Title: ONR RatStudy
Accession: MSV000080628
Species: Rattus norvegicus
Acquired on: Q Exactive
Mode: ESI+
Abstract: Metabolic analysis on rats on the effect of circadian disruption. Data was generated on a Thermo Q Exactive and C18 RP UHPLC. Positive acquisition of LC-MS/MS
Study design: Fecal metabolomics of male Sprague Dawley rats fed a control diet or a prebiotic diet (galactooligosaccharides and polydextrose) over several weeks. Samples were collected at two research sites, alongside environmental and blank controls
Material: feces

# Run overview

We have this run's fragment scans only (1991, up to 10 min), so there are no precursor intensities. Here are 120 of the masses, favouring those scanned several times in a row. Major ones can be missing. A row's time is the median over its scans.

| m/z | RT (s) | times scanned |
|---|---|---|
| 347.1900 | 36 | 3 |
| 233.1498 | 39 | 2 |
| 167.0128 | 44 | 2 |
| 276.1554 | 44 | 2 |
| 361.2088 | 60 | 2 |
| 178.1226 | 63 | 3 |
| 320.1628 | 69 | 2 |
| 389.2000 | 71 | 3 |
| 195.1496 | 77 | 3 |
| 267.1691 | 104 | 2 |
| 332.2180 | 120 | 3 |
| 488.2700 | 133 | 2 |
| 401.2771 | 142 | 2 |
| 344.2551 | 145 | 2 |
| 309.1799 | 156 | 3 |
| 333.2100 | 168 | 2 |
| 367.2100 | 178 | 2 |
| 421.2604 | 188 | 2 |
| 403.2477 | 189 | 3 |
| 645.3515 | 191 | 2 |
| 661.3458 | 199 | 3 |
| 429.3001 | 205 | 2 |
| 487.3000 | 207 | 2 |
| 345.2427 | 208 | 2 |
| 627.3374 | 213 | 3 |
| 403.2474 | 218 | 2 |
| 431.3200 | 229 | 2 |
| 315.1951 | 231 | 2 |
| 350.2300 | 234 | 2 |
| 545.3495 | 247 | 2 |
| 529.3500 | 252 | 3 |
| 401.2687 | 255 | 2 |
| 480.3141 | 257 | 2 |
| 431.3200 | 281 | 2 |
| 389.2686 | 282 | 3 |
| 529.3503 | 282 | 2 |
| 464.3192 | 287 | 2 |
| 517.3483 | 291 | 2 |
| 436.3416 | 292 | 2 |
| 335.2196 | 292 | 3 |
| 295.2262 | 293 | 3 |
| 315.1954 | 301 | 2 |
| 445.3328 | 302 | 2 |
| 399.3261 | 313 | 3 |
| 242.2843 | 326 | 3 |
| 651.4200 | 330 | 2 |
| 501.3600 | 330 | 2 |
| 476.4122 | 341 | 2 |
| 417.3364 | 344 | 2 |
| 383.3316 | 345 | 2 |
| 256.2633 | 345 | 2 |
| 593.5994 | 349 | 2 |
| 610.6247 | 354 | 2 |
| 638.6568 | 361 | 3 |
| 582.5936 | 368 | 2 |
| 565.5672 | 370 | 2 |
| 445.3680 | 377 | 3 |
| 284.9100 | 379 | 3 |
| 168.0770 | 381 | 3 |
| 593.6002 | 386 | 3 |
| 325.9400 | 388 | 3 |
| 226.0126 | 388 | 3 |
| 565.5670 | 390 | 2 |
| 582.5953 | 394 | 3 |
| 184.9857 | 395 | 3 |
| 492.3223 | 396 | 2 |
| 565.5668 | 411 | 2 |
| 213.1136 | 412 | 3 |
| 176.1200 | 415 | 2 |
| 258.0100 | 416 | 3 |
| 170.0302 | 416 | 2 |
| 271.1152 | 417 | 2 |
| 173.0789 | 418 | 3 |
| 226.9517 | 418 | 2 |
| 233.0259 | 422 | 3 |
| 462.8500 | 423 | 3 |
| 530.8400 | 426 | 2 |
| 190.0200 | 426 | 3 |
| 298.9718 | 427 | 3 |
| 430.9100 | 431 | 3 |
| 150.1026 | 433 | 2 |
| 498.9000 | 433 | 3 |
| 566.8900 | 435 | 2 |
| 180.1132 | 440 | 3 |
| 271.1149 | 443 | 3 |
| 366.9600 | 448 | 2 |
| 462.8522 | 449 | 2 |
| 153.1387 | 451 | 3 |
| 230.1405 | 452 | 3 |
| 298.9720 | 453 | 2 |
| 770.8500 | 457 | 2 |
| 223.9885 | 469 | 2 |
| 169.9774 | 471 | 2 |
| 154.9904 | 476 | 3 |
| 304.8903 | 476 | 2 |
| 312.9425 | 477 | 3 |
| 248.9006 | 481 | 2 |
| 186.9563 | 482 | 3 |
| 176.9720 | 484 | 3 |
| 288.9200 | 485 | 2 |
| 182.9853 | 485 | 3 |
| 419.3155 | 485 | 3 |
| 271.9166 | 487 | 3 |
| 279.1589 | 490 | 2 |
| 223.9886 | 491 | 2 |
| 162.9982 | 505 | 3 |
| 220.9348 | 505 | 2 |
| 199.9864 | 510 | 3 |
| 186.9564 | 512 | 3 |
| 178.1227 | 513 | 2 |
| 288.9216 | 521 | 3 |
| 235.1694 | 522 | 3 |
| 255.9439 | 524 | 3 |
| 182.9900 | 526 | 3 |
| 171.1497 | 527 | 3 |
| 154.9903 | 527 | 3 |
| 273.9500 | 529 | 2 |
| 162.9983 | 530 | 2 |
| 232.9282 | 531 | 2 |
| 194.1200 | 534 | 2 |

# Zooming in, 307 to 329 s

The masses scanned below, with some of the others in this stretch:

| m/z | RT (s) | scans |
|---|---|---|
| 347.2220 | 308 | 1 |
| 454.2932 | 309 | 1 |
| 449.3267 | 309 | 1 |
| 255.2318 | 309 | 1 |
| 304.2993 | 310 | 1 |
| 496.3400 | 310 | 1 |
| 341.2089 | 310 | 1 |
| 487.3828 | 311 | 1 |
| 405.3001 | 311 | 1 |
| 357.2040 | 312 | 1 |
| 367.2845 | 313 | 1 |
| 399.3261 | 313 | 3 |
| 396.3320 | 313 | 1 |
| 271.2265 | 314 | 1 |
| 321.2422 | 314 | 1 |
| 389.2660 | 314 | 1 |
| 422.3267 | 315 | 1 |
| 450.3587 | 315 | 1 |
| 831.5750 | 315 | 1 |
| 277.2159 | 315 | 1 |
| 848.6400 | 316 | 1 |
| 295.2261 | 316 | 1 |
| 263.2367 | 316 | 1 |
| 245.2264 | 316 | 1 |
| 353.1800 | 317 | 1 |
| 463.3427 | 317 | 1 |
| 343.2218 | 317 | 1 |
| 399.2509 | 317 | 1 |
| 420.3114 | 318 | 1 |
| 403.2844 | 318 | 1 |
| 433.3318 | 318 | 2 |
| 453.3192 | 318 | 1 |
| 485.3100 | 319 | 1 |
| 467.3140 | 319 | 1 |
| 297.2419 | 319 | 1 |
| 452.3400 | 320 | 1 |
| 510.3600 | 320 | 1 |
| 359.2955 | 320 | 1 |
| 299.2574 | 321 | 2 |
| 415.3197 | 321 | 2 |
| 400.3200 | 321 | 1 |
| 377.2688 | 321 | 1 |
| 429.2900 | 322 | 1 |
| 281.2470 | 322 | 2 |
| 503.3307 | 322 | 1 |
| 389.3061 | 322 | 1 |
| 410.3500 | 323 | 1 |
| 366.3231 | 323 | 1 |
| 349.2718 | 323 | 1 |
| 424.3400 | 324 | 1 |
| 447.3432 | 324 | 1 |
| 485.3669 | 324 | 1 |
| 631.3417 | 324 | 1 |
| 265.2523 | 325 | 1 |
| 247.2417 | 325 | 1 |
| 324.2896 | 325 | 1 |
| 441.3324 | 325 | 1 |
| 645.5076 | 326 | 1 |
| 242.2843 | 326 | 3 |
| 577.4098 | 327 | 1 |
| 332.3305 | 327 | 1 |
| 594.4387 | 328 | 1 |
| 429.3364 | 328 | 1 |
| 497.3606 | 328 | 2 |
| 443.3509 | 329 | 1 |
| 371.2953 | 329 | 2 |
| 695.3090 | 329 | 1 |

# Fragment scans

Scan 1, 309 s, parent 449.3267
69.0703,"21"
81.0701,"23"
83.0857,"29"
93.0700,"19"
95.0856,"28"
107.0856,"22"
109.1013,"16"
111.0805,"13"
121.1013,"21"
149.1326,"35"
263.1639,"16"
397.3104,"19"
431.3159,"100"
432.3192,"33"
Ion formula C27H45O5+; adduct and structure open. Another ion of the same compound would help confirm this.
Peak formulas, by exact mass: m/z 69.0703 C5H9+; m/z 81.0701 C6H9+; m/z 83.0857 C6H11+; m/z 93.0700 C7H9+; m/z 95.0856 C7H11+; m/z 107.0856 C8H11+; m/z 109.1013 C8H13+; m/z 111.0805 C7H11O+; m/z 121.1013 C9H13+; m/z 149.1326 C11H17+; m/z 263.1639 C16H23O3+; m/z 431.3159 C27H43O4+

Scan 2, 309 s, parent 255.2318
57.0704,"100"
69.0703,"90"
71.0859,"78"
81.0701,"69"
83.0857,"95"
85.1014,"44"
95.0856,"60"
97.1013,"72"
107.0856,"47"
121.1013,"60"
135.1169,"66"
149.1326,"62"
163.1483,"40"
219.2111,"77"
Ion formula C16H31O2+; adduct and structure open.
Peak formulas, by exact mass: m/z 57.0704 C4H9+; m/z 69.0703 C5H9+; m/z 71.0859 C5H11+; m/z 81.0701 C6H9+; m/z 83.0857 C6H11+; m/z 85.1014 C6H13+; m/z 95.0856 C7H11+; m/z 97.1013 C7H13+; m/z 107.0856 C8H11+; m/z 121.1013 C9H13+; m/z 135.1169 C10H15+; m/z 219.2111 C16H27+

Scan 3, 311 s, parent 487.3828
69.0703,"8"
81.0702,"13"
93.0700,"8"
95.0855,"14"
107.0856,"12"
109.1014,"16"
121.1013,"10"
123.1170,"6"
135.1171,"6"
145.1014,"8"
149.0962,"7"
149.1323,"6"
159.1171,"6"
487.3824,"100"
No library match. Candidate ion formulas, none certain: C28H55O4S+, score 0.16. Low-mass fragments fit 159.1171 C12H15+, 149.1323 C11H17+, 145.1014 C11H13+, 135.1171 C10H15+, 123.1170 C9H15+, 121.1013 C9H13+, 109.1014 C8H13+, 107.0856 C8H11+, 95.0855 C7H11+, 93.0700 C7H9+, 81.0702 C6H9+, 69.0703 C5H9+.

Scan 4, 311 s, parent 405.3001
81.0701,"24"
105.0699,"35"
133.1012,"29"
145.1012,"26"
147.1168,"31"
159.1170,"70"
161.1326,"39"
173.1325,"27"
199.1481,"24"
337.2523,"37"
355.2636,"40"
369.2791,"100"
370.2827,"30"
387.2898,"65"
[M+H]+ of C25H40O4; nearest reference COC(=O)CCC(C)C1CCC2C3CC(=O)C4CC(O)CCC4(C)C3CCC12C, or a close isomer. Ambiguous: methyl (3alpha)-3-hydroxy-12-oxocholan-24-oate (COC(=O)CCC(C)C1CCC2C3CCC4CC(O)CCC4(C)C3CC(=O)C12C) fits too.
Peak formulas, by exact mass: m/z 81.0701 C6H9+; m/z 105.0699 C8H9+; m/z 133.1012 C10H13+; m/z 145.1012 C11H13+; m/z 147.1168 C11H15+; m/z 159.1170 C12H15+; m/z 161.1326 C12H17+; m/z 173.1325 C13H17+; m/z 199.1481 C15H19+; m/z 337.2523 C24H33O+; m/z 355.2636 C24H35O2+; m/z 369.2791 C25H37O2+; m/z 387.2898 C25H39O3+

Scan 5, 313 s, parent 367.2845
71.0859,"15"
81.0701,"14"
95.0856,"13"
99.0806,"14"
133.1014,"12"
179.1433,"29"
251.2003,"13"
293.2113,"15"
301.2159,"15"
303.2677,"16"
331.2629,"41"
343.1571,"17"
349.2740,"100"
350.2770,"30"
Likely formula C22H38O4 ([M+H]+, ion C22H39O4+).
Peak formulas, by exact mass: m/z 71.0859 C5H11+; m/z 81.0701 C6H9+; m/z 95.0856 C7H11+; m/z 99.0806 C6H11O+; m/z 133.1014 C10H13+; m/z 179.1433 C12H19O+; m/z 251.2003 C16H27O2+; m/z 293.2113 C18H29O3+; m/z 301.2159 C20H29O2+; m/z 303.2677 C21H35O+; m/z 331.2629 C22H35O2+; m/z 349.2740 C22H37O3+

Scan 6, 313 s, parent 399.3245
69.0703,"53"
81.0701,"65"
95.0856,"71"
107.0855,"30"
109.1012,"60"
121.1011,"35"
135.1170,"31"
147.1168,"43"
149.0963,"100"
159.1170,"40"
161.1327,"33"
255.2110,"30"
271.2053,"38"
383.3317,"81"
Ion formula probably C27H43O2+.
Peak formulas, by exact mass: m/z 69.0703 C5H9+; m/z 81.0701 C6H9+; m/z 95.0856 C7H11+; m/z 107.0855 C8H11+; m/z 109.1012 C8H13+; m/z 121.1011 C9H13+; m/z 135.1170 C10H15+; m/z 147.1168 C11H15+; m/z 149.0963 C10H13O+; m/z 159.1170 C12H15+; m/z 161.1327 C12H17+; m/z 255.2110 C19H27+; m/z 271.2053 C19H27O+

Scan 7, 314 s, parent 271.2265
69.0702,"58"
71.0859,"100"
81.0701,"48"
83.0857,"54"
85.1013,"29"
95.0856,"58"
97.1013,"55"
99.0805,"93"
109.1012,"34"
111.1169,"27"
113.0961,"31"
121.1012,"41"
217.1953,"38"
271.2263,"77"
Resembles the [M+H-H2O]+ spectrum of FA 18:1;O2 (m/z 297.2424); the precursor differs by -C2H2. (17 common, 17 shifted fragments) Ion formula C16H31O3+. The scaffold is a hypothesis.
Peak formulas, by exact mass: m/z 69.0702 C5H9+; m/z 71.0859 C5H11+; m/z 81.0701 C6H9+; m/z 83.0857 C6H11+; m/z 85.1013 C6H13+; m/z 95.0856 C7H11+; m/z 97.1013 C7H13+; m/z 99.0805 C6H11O+; m/z 109.1012 C8H13+; m/z 111.1169 C8H15+; m/z 113.0961 C7H13O+; m/z 121.1012 C9H13+; m/z 217.1953 C16H25+; m/z 271.2263 C16H31O3+ precursor

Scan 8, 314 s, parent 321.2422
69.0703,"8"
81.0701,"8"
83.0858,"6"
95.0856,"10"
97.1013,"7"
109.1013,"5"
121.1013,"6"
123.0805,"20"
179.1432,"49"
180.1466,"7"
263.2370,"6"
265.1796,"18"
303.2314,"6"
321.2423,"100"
A weak lead: FA 20:4;O, C20H32O3, [M+H]+.
Peak formulas, by exact mass: m/z 69.0703 C5H9+; m/z 81.0701 C6H9+; m/z 83.0858 C6H11+; m/z 95.0856 C7H11+; m/z 97.1013 C7H13+; m/z 109.1013 C8H13+; m/z 121.1013 C9H13+; m/z 123.0805 C8H11O+; m/z 179.1432 C12H19O+; m/z 263.2370 C18H31O+; m/z 265.1796 C16H25O3+; m/z 303.2314 C20H31O2+; m/z 321.2423 C20H33O3+ precursor

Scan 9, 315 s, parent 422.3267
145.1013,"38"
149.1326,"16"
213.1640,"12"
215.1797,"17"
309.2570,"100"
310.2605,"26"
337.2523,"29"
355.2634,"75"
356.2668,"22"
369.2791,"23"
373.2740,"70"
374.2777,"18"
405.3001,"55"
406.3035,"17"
Comes out with scan 4, and the two masses fit one molecule, C25H40O4, as [M+H]+ there and [M+NH4]+ here. The ion is then C25H44NO4+.
Peak formulas, by exact mass: m/z 145.1013 C11H13+; m/z 149.1326 C11H17+; m/z 213.1640 C16H21+; m/z 215.1797 C16H23+; m/z 309.2570 C23H33+; m/z 337.2523 C24H33O+; m/z 355.2634 C24H35O2+; m/z 369.2791 C25H37O2+; m/z 373.2740 C24H37O3+; m/z 405.3001 C25H41O4+

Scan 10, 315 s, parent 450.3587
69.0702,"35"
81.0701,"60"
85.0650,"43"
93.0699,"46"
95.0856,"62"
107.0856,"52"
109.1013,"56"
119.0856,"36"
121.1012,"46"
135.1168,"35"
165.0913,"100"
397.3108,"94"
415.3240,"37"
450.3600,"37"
Ion formula probably C27H48NO4+.
Peak formulas, by exact mass: m/z 69.0702 C5H9+; m/z 81.0701 C6H9+; m/z 85.0650 C5H9O+; m/z 93.0699 C7H9+; m/z 95.0856 C7H11+; m/z 107.0856 C8H11+; m/z 109.1013 C8H13+; m/z 119.0856 C9H11+; m/z 121.1012 C9H13+; m/z 135.1168 C10H15+; m/z 165.0913 C10H13O2+; m/z 397.3108 C27H41O2+; m/z 450.3600 C27H48NO4+ precursor

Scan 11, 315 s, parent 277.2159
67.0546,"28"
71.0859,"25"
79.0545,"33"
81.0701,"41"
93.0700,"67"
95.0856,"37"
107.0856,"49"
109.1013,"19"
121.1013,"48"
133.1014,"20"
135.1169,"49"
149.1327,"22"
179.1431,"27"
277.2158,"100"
Ion formula C18H29O2+; adduct and structure open.
Peak formulas, by exact mass: m/z 67.0546 C5H7+; m/z 71.0859 C5H11+; m/z 79.0545 C6H7+; m/z 81.0701 C6H9+; m/z 93.0700 C7H9+; m/z 95.0856 C7H11+; m/z 107.0856 C8H11+; m/z 109.1013 C8H13+; m/z 121.1013 C9H13+; m/z 133.1014 C10H13+; m/z 135.1169 C10H15+; m/z 149.1327 C11H17+; m/z 179.1431 C12H19O+; m/z 277.2158 C18H29O2+ precursor

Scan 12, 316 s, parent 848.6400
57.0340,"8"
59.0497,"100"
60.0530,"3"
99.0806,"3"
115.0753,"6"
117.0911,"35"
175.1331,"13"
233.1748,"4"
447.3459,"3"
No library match. No formula scored well. Low-mass fragments fit 59.0497 C3H7O+, 57.0340 C3H5O+.

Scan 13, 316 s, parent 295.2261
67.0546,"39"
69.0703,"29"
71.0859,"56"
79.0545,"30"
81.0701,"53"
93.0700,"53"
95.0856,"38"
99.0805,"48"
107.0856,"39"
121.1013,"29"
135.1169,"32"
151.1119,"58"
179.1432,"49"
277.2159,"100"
A weak lead: FA 18:3;O, C18H30O3, [M+H]+.
Peak formulas, by exact mass: m/z 67.0546 C5H7+; m/z 69.0703 C5H9+; m/z 71.0859 C5H11+; m/z 79.0545 C6H7+; m/z 81.0701 C6H9+; m/z 93.0700 C7H9+; m/z 95.0856 C7H11+; m/z 99.0805 C6H11O+; m/z 107.0856 C8H11+; m/z 121.1013 C9H13+; m/z 135.1169 C10H15+; m/z 151.1119 C10H15O+; m/z 179.1432 C12H19O+; m/z 277.2159 C18H29O2+

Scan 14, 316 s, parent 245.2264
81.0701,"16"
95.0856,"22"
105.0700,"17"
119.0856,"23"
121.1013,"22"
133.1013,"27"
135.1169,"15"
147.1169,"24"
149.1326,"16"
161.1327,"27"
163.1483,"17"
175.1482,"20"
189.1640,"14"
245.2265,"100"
Ion formula C18H29+; adduct and structure open.
Peak formulas, by exact mass: m/z 81.0701 C6H9+; m/z 95.0856 C7H11+; m/z 105.0700 C8H9+; m/z 119.0856 C9H11+; m/z 121.1013 C9H13+; m/z 133.1013 C10H13+; m/z 135.1169 C10H15+; m/z 147.1169 C11H15+; m/z 149.1326 C11H17+; m/z 161.1327 C12H17+; m/z 163.1483 C12H19+; m/z 175.1482 C13H19+; m/z 189.1640 C14H21+; m/z 245.2265 C18H29+ precursor

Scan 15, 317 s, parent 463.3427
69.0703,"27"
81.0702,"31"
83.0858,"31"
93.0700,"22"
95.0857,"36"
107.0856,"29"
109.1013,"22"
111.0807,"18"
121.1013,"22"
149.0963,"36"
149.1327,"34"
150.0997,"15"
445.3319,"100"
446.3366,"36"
Ion formula C28H47O5+; adduct and structure open.
Peak formulas, by exact mass: m/z 69.0703 C5H9+; m/z 81.0702 C6H9+; m/z 83.0858 C6H11+; m/z 93.0700 C7H9+; m/z 95.0857 C7H11+; m/z 107.0856 C8H11+; m/z 109.1013 C8H13+; m/z 111.0807 C7H11O+; m/z 121.1013 C9H13+; m/z 149.0963 C10H13O+; m/z 149.1327 C11H17+; m/z 445.3319 C28H45O4+

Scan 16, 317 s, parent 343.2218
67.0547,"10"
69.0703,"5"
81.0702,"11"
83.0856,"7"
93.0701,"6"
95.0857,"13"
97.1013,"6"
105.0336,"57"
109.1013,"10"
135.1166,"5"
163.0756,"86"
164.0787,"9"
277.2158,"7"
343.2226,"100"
Appears at about the same time as scan 8, and the two masses fit one molecule, C20H32O3, as [M+H]+ there and [M+Na]+ here. Without that clue: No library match. Candidate ion formulas, none certain: C17H31N2O5+, score 0.24. Low-mass fragments fit 135.1166 C10H15+, 109.1013 C8H13+, 97.1013 C7H13+, 95.0857 C7H11+, 93.0701 C7H9+, 83.0856 C6H11+, 81.0702 C6H9+, 69.0703 C5H9+, 67.0547 C5H7+.

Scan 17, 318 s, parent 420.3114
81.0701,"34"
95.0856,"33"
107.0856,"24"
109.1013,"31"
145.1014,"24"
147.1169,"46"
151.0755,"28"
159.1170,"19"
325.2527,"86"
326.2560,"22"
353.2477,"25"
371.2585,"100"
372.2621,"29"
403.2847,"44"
Ion formula C25H42NO4+; adduct and structure open.
Peak formulas, by exact mass: m/z 81.0701 C6H9+; m/z 95.0856 C7H11+; m/z 107.0856 C8H11+; m/z 109.1013 C8H13+; m/z 145.1014 C11H13+; m/z 147.1169 C11H15+; m/z 151.0755 C9H11O2+; m/z 159.1170 C12H15+; m/z 325.2527 C23H33O+; m/z 353.2477 C24H33O2+; m/z 371.2585 C24H35O3+; m/z 403.2847 C25H39O4+

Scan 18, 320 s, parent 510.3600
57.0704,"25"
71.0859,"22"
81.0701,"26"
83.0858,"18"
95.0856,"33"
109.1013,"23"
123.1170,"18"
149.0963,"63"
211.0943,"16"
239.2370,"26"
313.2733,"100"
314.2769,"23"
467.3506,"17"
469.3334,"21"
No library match. Candidate ion formulas, none certain: C32H48NO4+, score 0.26. Low-mass fragments fit 123.1170 C9H15+, 109.1013 C8H13+, 95.0856 C7H11+, 83.0858 C6H11+, 81.0701 C6H9+, 71.0859 C5H11+, 57.0704 C4H9+.

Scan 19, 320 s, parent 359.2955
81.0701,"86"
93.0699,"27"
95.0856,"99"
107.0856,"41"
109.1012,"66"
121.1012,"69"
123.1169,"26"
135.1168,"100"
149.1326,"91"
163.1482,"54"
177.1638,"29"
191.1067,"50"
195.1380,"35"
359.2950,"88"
Ion formula C24H39O2+; adduct and structure open.
Peak formulas, by exact mass: m/z 81.0701 C6H9+; m/z 93.0699 C7H9+; m/z 95.0856 C7H11+; m/z 107.0856 C8H11+; m/z 109.1012 C8H13+; m/z 121.1012 C9H13+; m/z 123.1169 C9H15+; m/z 135.1168 C10H15+; m/z 149.1326 C11H17+; m/z 163.1482 C12H19+; m/z 177.1638 C13H21+; m/z 191.1067 C12H15O2+; m/z 195.1380 C12H19O2+; m/z 359.2950 C24H39O2+ precursor

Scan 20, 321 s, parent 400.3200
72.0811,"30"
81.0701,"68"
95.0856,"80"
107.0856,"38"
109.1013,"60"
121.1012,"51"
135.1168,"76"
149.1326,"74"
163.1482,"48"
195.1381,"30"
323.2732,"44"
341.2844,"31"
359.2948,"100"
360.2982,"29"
Ion formula C26H42NO2+; adduct and structure open. Likely class: Steroids and steroid derivatives.
Peak formulas, by exact mass: m/z 72.0811 C4H10N+; m/z 81.0701 C6H9+; m/z 95.0856 C7H11+; m/z 107.0856 C8H11+; m/z 109.1013 C8H13+; m/z 121.1012 C9H13+; m/z 135.1168 C10H15+; m/z 149.1326 C11H17+; m/z 163.1482 C12H19+; m/z 195.1381 C12H19O2+; m/z 323.2732 C24H35+; m/z 341.2844 C24H37O+; m/z 359.2948 C24H39O2+

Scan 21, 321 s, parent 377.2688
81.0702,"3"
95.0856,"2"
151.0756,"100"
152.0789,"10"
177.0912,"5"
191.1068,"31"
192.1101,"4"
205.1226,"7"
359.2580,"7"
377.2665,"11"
Ion formula C23H37O4+; adduct and structure open.
Peak formulas, by exact mass: m/z 151.0756 C9H11O2+; m/z 177.0912 C11H13O2+; m/z 191.1068 C12H15O2+; m/z 205.1226 C13H17O2+; m/z 359.2580 C23H35O3+; m/z 377.2665 C23H37O4+ precursor

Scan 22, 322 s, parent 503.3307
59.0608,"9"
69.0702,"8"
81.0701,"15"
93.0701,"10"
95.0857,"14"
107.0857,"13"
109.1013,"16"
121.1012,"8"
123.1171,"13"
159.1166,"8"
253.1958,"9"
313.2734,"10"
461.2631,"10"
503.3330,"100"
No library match. Candidate ion formulas, none certain: C25H47N2O8+, score 0.11. Low-mass fragments fit 159.1166 C12H15+, 123.1171 C9H15+, 121.1012 C9H13+, 109.1013 C8H13+, 107.0857 C8H11+, 95.0857 C7H11+, 93.0701 C7H9+, 81.0701 C6H9+, 69.0702 C5H9+, 59.0608 C2H7N2+.

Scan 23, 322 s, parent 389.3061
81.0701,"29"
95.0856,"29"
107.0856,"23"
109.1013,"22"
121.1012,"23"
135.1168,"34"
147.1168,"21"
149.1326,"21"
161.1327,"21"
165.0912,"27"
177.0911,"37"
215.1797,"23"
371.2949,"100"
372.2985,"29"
Ion formula C25H41O3+; adduct and structure open. Likely class: Steroids and steroid derivatives.
Peak formulas, by exact mass: m/z 81.0701 C6H9+; m/z 95.0856 C7H11+; m/z 107.0856 C8H11+; m/z 109.1013 C8H13+; m/z 121.1012 C9H13+; m/z 135.1168 C10H15+; m/z 147.1168 C11H15+; m/z 149.1326 C11H17+; m/z 161.1327 C12H17+; m/z 165.0912 C10H13O2+; m/z 177.0911 C11H13O2+; m/z 215.1797 C16H23+; m/z 371.2949 C25H39O2+

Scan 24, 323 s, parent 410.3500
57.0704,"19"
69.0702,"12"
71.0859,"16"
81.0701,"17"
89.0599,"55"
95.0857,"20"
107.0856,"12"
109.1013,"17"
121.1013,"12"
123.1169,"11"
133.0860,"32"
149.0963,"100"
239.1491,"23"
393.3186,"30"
Likely formula C21H44O6 ([M+NH4]+, ion C21H48NO6+).
Peak formulas, by exact mass: m/z 57.0704 C4H9+; m/z 69.0702 C5H9+; m/z 71.0859 C5H11+; m/z 81.0701 C6H9+; m/z 95.0857 C7H11+; m/z 107.0856 C8H11+; m/z 109.1013 C8H13+; m/z 121.1013 C9H13+; m/z 123.1169 C9H15+; m/z 149.0963 C10H13O+; m/z 239.1491 C10H23O6+
Candidates for C21H44O6 [M+NH4]+, with the chance of each: 0.48 2-[2-[2-[2-(2-undecoxyethoxy)ethoxy]ethoxy]ethoxy]ethanol, CCCCCCCCCCCOCCOCCOCCOCCOCCO; 0.03 CCCCCCC(C)CCCOCCOCCOCCOCCOCCO; 0.49 not listed

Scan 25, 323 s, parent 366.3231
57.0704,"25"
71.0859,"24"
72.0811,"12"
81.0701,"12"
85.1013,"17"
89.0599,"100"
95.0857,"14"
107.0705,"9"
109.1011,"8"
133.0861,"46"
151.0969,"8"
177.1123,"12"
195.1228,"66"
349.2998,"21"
Likely formula C19H40O5 ([M+NH4]+, ion C19H44NO5+).
Peak formulas, by exact mass: m/z 57.0704 C4H9+; m/z 71.0859 C5H11+; m/z 81.0701 C6H9+; m/z 85.1013 C6H13+; m/z 95.0857 C7H11+; m/z 107.0705 C4H11O3+; m/z 109.1011 C8H13+; m/z 151.0969 C6H15O4+; m/z 195.1228 C8H19O5+
Candidates for C19H40O5 [M+NH4]+, with the chance of each: 0.50 2-[2-[2-(2-undecoxyethoxy)ethoxy]ethoxy]ethanol, CCCCCCCCCCCOCCOCCOCCOCCO; 0.04 2-[2-[2-[2-(9-methyldecoxy)ethoxy]ethoxy]ethoxy]ethanol, CC(C)CCCCCCCCOCCOCCOCCOCCO; 0.46 not listed

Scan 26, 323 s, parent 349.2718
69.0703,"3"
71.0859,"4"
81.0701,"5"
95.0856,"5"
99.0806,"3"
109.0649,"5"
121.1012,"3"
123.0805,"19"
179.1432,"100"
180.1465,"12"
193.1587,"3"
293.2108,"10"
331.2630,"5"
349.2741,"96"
Ion formula probably C22H37O3+.
Peak formulas, by exact mass: m/z 71.0859 C5H11+; m/z 81.0701 C6H9+; m/z 95.0856 C7H11+; m/z 109.0649 C7H9O+; m/z 123.0805 C8H11O+; m/z 179.1432 C12H19O+; m/z 293.2108 C18H29O3+; m/z 331.2630 C22H35O2+; m/z 349.2741 C22H37O3+ precursor
Candidates for C22H36O3 [M+H]+, with the chance of each: 0.09 CCCC=Cc1oc(CCCCCCCCCCC(=O)O)c(C)c1C; 0.07 12,15-Epoxy-13,14-dimethyleicosa-10,12,14-trienoic acid, CCCCCc1oc(C=CCCCCCCCCC(=O)O)c(C)c1C; 0.84 not listed

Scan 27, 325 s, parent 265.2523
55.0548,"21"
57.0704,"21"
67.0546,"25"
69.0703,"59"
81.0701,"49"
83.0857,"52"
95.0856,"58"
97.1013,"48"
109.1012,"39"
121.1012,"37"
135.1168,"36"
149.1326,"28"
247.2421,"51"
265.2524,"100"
Ion formula C18H33O+; adduct and structure open. Likely class: Fatty Acyls.
Peak formulas, by exact mass: m/z 55.0548 C4H7+; m/z 57.0704 C4H9+; m/z 67.0546 C5H7+; m/z 69.0703 C5H9+; m/z 81.0701 C6H9+; m/z 83.0857 C6H11+; m/z 95.0856 C7H11+; m/z 97.1013 C7H13+; m/z 109.1012 C8H13+; m/z 121.1012 C9H13+; m/z 135.1168 C10H15+; m/z 149.1326 C11H17+; m/z 247.2421 C18H31+; m/z 265.2524 C18H33O+ precursor

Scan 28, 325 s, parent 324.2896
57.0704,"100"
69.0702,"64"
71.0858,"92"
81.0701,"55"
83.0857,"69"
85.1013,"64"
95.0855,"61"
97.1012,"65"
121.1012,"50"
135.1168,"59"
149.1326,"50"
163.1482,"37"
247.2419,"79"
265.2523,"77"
Level 3: related to FA 18:1 amide, with +C2H2O (+42.0106 Da). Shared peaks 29, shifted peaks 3. Likely C20H37NO2, observed as [M+H]+. Suggests an acetyl group added. The scaffold is a hypothesis.
Peak formulas, by exact mass: m/z 57.0704 C4H9+; m/z 69.0702 C5H9+; m/z 71.0858 C5H11+; m/z 81.0701 C6H9+; m/z 83.0857 C6H11+; m/z 85.1013 C6H13+; m/z 95.0855 C7H11+; m/z 97.1012 C7H13+; m/z 121.1012 C9H13+; m/z 135.1168 C10H15+; m/z 149.1326 C11H17+; m/z 163.1482 C12H19+; m/z 247.2419 C18H31+; m/z 265.2523 C18H33O+

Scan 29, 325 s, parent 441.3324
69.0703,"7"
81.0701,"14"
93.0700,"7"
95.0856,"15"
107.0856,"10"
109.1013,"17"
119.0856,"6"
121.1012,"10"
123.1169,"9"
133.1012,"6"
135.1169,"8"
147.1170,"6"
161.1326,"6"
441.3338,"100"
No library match. Candidate ion formulas, none certain: C24H45N2O5+, score 0.56. Assuming C24H45N2O5+: assigned ions: 161.1326 C12H17+, 147.1170 C11H15+, 135.1169 C10H15+, 133.1012 C10H13+, 123.1169 C9H15+, 121.1012 C9H13+, 119.0856 C9H11+, 109.1013 C8H13+, 107.0856 C8H11+, 95.0856 C7H11+, 93.0700 C7H9+, 81.0701 C6H9+, 69.0703 C5H9+.

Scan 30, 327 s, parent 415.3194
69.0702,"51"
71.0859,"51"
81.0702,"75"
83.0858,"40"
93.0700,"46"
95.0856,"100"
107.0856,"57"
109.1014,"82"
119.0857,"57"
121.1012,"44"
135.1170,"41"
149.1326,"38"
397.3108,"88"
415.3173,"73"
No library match. No formula scored well. Precursor loses H2O to 397.3108. Low-mass fragments fit 149.1326 C11H17+, 135.1170 C10H15+, 121.1012 C9H13+, 119.0857 C9H11+, 109.1014 C8H13+, 107.0856 C8H11+, 95.0856 C7H11+, 93.0700 C7H9+, 83.0858 C6H11+, 81.0702 C6H9+, 71.0859 C5H11+, 69.0702 C5H9+.

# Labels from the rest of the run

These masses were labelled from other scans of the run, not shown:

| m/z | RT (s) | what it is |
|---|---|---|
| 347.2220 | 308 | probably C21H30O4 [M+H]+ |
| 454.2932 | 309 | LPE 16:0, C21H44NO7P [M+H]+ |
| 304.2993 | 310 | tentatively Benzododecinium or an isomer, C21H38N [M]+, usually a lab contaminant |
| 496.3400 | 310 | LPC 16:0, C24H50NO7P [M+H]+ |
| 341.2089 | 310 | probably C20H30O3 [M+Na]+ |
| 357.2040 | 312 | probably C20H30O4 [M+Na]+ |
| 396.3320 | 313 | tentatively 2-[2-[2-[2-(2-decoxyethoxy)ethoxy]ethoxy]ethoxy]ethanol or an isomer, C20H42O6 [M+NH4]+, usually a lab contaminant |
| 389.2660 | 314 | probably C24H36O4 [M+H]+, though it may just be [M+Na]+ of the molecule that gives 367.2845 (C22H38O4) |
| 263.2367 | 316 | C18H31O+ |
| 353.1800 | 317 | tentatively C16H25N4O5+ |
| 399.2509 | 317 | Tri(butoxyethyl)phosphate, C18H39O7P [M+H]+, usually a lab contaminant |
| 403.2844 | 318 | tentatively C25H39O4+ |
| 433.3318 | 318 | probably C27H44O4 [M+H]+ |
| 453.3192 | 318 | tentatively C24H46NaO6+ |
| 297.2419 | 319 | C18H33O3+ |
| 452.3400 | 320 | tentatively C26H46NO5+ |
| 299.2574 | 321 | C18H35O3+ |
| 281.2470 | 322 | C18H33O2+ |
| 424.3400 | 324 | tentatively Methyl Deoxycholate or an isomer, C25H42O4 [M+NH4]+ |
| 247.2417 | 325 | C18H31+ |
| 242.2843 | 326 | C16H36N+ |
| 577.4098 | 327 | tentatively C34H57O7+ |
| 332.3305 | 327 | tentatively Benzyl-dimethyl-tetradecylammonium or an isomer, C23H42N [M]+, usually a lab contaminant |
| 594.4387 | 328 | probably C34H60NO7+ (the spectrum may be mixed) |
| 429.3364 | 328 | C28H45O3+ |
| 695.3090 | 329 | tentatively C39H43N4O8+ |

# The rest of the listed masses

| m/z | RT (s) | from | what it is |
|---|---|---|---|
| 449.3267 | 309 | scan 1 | probably C27H45O5+ |
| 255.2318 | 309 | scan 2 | C16H31O2+ |
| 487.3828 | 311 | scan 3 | unlabelled |
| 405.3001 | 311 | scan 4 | tentatively COC(=O)CCC(C)C1CCC2C3CC(=O)C4CC(O)CCC4(C)C3CCC12C or an isomer, C25H40O4 [M+H]+ |
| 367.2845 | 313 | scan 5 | probably C22H38O4 [M+H]+ |
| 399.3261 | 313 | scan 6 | tentatively C27H43O2+ |
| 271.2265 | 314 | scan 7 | C16H31O3+ |
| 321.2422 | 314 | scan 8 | tentatively FA 20:4;O, C20H32O3 [M+H]+ |
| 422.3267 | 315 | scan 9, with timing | probably [M+NH4]+ of the molecule that gives 405.3001 (C25H40O4) |
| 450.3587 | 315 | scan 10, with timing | probably [M+NH4]+ of the molecule that gives 433.3318 (C27H44O4) |
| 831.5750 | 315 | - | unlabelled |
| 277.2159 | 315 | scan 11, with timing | probably [M+H-H2O]+ of the molecule that gives 295.2261 (tentatively FA 18:3;O) |
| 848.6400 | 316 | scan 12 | unlabelled |
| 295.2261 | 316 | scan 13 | tentatively FA 18:3;O, C18H30O3 [M+H]+ |
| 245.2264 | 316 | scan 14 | C18H29+ |
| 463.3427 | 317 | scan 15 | C28H47O5+ |
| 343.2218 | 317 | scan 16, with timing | probably [M+Na]+ of the molecule that gives 321.2422 (tentatively FA 20:4;O) |
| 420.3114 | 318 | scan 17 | C25H42NO4+ |
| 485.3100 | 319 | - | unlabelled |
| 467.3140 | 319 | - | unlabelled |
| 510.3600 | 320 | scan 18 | unlabelled |
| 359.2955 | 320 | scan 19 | C24H39O2+ |
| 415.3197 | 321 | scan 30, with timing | probably [M+H-H2O]+ of the molecule that gives 433.3318 (C27H44O4) |
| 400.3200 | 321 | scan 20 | C26H42NO2+ |
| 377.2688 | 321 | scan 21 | C23H37O4+ |
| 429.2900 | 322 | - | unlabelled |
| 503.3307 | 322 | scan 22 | unlabelled |
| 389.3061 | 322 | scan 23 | C25H41O3+ |
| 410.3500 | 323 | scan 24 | probably C21H44O6 [M+NH4]+ |
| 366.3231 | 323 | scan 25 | probably C19H40O5 [M+NH4]+ |
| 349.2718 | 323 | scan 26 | tentatively C22H37O3+ |
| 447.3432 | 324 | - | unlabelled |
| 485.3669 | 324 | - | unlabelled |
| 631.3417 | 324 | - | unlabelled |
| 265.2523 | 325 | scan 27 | C18H33O+ |
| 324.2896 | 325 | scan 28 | probably C20H37NO2 [M+H]+ |
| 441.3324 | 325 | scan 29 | unlabelled |
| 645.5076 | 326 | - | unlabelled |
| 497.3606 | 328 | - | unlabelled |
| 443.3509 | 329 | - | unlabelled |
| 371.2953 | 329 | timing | probably [M+H-2H2O]+ of the molecule that gives 424.3400 (tentatively Methyl Deoxycholate or an isomer) |

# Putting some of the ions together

- At 311 s, 2 masses probably come from one molecule, tentatively COC(=O)CCC(C)C1CCC2C3CC(=O)C4CC(O)CCC4(C)C3CCC12C or an isomer (C25H40O4): 405.3001 [M+H]+ and 422.3267 [M+NH4]+.
- At 314 s, 2 masses probably come from one molecule, tentatively FA 20:4;O (C20H32O3): 321.2422 [M+H]+ and 343.2218 [M+Na]+.
- At 316 s, 2 masses probably come from one molecule, tentatively FA 18:3;O (C18H30O3): 295.2261 [M+H]+ and 277.2159 [M+H-H2O]+.
- At 318 s, 3 masses probably come from one molecule, C27H44O4: 433.3318 [M+H]+, 450.3587 [M+NH4]+ and 415.3197 [M+H-H2O]+.
- At 324 s, 2 masses probably come from one molecule, tentatively Methyl Deoxycholate or an isomer (C25H42O4): 424.3400 [M+NH4]+ and 371.2953 [M+H-2H2O]+.